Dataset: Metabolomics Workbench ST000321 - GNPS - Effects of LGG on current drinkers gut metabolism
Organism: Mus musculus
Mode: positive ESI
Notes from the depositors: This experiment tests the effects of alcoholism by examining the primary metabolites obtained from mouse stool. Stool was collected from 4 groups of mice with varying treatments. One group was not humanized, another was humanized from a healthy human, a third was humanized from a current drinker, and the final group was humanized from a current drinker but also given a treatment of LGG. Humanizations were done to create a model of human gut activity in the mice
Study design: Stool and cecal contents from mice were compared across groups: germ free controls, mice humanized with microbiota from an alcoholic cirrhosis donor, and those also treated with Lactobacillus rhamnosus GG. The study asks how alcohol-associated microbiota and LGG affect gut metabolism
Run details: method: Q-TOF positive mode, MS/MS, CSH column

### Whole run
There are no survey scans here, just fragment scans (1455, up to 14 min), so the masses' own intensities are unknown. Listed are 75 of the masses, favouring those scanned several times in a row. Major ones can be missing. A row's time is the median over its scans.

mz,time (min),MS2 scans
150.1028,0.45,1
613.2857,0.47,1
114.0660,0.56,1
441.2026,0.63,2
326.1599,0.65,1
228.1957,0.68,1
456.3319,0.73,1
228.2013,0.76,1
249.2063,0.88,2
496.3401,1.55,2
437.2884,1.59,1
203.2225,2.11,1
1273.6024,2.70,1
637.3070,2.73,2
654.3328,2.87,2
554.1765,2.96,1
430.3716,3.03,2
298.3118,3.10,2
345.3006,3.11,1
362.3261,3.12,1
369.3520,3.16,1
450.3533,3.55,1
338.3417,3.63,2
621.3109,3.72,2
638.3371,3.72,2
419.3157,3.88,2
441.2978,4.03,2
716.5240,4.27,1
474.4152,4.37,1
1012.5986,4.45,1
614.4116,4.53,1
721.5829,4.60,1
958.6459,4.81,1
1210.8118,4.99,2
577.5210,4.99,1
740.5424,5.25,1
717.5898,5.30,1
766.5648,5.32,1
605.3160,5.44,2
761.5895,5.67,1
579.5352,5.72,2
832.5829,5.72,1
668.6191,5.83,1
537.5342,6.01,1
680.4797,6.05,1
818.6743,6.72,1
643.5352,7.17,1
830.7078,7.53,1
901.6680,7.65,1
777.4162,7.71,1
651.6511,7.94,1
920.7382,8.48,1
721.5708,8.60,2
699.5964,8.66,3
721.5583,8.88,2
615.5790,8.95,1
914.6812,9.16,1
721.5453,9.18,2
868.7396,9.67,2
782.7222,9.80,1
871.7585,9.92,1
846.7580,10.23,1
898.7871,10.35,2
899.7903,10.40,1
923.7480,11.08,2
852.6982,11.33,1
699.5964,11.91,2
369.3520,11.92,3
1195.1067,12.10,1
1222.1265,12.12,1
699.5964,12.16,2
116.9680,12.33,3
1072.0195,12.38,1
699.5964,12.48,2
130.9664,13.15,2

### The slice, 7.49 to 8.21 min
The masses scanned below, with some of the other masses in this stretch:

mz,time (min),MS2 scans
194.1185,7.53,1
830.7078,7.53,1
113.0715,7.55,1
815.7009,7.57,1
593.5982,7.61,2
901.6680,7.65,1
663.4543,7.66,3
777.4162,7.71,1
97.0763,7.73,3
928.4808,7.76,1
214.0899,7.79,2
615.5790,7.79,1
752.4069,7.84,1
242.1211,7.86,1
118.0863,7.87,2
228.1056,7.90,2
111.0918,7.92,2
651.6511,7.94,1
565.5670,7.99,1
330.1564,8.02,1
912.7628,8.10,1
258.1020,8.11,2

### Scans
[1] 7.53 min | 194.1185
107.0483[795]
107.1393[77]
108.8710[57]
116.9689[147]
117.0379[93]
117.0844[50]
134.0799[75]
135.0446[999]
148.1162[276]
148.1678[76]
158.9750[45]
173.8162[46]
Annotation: Precursor loses C3H9N to 135.0446. Low-mass fragments fit 107.0483 C7H7O+.

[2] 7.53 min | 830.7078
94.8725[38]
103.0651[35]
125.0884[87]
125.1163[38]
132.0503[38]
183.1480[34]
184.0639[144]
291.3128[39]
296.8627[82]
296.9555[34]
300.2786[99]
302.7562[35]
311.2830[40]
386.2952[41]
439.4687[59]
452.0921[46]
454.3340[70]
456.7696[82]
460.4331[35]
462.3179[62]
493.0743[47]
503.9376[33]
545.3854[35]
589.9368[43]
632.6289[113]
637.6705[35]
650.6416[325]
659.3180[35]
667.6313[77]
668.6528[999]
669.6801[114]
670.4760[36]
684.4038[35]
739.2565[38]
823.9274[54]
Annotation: C48H96NO9+; most likely C48H95NO9 as [M+H]+. No structure assigned.
Peak formulas, by exact mass: 668.6528 C42H86NO4+ loss of C6H10O5; 650.6416 C42H84NO3+ loss of C6H12O6

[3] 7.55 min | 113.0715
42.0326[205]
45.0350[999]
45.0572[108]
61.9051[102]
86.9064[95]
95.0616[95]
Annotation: Tentative composition C5H9N2O+. A better scan would help confirm this. Much of the strong signal is not assigned to this ion.

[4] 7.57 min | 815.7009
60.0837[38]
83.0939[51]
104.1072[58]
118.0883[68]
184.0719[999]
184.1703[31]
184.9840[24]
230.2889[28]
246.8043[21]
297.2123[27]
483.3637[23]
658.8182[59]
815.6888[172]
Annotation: SM 42:1;O2, C47H95N2O6P, [M+H]+; sphingomyelin by its class-specific fragments. Only the total of carbons and double bonds is known.
Peak formulas, by exact mass: 815.6888 C47H96N2O6P+ (precursor); 184.0719 C5H15NO4P+; 104.1072 C5H14NO+

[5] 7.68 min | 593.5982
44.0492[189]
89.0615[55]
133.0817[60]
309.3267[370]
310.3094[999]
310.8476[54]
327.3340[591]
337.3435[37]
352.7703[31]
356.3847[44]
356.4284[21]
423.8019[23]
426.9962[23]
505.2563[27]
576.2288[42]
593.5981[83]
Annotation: [M+H]+ of C38H76N2O2; probably CCCCCCCCCCCCCCCCCC(=O)NCCNC(=O)CCCCCCCCCCCCCCCCC or a near isomer. A better scan would help confirm this.
Peak formulas, by exact mass: 593.5981 C38H77N2O2+ (precursor); 310.3094 C20H40NO+; 44.0492 C2H6N+

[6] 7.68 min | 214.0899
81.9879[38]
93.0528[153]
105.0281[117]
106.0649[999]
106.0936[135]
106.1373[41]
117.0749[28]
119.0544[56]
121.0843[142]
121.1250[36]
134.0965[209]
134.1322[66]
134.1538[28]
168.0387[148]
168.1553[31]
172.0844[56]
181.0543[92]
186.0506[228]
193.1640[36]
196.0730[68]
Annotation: Tentative composition C10H16NO2S+. A better scan would help confirm this.
Peak formulas, by exact mass: 134.0965 C9H12N+ loss of CH4O2S; 106.0649 C7H8N+ loss of C3H8O2S

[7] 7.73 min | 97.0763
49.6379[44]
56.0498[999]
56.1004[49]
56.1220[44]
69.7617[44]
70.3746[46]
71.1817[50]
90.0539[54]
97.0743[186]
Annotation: Ion formula C5H9N2+; adduct and structure open. A better scan would help confirm this.
Peak formulas, by exact mass: 56.0498 C3H6N+ loss of C2H3N

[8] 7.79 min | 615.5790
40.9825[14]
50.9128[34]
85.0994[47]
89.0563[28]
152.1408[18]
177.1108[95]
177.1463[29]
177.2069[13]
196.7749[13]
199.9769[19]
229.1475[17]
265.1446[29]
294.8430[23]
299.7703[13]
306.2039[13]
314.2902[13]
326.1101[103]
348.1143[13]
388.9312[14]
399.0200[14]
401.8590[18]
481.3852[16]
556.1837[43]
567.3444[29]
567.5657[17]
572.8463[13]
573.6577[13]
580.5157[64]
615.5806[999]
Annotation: Ion formula C38H76N2NaO2+; adduct and structure open. Another ion of the same compound would help confirm this.

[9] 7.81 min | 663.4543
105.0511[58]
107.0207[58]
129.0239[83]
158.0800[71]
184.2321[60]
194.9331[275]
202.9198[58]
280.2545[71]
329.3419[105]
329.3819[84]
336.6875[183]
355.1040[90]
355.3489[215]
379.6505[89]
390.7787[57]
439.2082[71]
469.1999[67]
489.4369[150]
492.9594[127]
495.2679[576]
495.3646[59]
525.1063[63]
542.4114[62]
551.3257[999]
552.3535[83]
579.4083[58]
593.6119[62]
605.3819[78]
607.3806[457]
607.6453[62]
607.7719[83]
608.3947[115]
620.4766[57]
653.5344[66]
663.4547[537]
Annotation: Tentatively Tris(2,4-di-tert-butylphenyl)phosphate, CC(C)(C)c1ccc(OP(=O)(Oc2ccc(C(C)(C)C)cc2C(C)(C)C)Oc2ccc(C(C)(C)C)cc2C(C)(C)C)c(C(C)(C)C)c1 or a related isomer (C42H63O4P, [M+H]+).

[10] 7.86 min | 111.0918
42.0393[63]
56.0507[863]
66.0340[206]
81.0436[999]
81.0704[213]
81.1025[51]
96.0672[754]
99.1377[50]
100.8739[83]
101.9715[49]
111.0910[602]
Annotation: Ion formula C6H11N2+; adduct and structure open.
Peak formulas, by exact mass: 111.0910 C6H11N2+ (precursor); 81.0436 C4H5N2+ loss of C2H6; 66.0340 C4H4N+ loss of C2H7N

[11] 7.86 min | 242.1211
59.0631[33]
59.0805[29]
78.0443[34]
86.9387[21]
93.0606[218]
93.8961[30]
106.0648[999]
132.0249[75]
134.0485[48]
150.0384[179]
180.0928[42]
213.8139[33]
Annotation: C12H20NO2S+; most likely C12H19NO2S as [M+H]+. No structure assigned. A better scan would help confirm this.
Peak formulas, by exact mass: 106.0648 C7H8N+ loss of C5H12O2S

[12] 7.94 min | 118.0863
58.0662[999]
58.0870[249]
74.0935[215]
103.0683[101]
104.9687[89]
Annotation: Ion formula C5H12NO2+; adduct and structure open.

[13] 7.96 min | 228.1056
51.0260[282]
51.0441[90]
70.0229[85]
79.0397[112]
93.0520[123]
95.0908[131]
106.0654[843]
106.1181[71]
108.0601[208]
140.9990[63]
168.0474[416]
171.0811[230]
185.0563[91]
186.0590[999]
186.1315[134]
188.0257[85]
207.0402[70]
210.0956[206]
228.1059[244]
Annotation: Tentative composition C11H18NO2S+. A better scan would help confirm this.

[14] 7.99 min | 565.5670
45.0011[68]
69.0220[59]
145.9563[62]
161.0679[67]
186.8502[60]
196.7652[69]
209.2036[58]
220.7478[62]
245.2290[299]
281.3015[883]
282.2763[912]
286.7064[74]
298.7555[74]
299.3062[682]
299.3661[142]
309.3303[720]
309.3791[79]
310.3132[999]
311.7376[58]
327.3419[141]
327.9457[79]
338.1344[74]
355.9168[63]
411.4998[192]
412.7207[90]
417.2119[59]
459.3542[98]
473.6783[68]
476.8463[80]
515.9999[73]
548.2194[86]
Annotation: Tentative composition C36H73N2O2+.

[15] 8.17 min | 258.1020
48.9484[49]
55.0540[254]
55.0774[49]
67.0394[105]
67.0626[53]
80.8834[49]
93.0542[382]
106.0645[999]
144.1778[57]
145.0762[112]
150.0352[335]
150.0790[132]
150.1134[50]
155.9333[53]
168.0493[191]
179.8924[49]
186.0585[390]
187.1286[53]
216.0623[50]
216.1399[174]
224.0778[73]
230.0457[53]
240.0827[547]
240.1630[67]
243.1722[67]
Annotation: Low-mass fragments fit 106.0645 C7H8N+, 93.0542 C3H9O3+, 55.0540 C4H7+.

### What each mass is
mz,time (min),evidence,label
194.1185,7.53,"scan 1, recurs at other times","no label (perhaps background, or a peak's tail)"
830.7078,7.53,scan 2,probably C48H95NO9 [M+H]+
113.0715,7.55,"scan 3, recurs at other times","tentatively C5H9N2O+ (the spectrum may be mixed) (perhaps background, or a peak's tail)"
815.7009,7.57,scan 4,"SM 42:1;O2, C47H95N2O6P [M+H]+"
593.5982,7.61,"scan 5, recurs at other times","likely CCCCCCCCCCCCCCCCCC(=O)NCCNC(=O)CCCCCCCCCCCCCCCCC or an isomer, C38H76N2O2 [M+H]+, usually a lab contaminant (perhaps background, or a peak's tail)"
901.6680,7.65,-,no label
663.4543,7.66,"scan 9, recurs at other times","tentatively Tris(2,4-di-tert-butylphenyl)phosphate or an isomer, C42H63O4P [M+H]+, usually a lab contaminant (perhaps background, or a peak's tail)"
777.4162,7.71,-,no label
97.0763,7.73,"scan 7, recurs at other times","probably C5H9N2+ (perhaps background, or a peak's tail)"
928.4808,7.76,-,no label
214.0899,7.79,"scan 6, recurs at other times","tentatively C10H16NO2S+ (perhaps background, or a peak's tail)"
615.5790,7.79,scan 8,probably C38H76N2NaO2+
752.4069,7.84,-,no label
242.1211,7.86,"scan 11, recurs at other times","probably C12H19NO2S [M+H]+ (perhaps background, or a peak's tail)"
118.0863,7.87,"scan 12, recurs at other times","probably C5H12NO2+ (perhaps background, or a peak's tail)"
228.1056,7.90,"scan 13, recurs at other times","tentatively C11H18NO2S+ (perhaps background, or a peak's tail)"
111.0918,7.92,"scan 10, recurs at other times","C6H11N2+ (perhaps background, or a peak's tail)"
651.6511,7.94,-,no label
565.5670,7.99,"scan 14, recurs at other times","tentatively C36H73N2O2+ (perhaps background, or a peak's tail)"
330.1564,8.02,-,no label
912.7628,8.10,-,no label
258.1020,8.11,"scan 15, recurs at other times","no label (perhaps background, or a peak's tail)"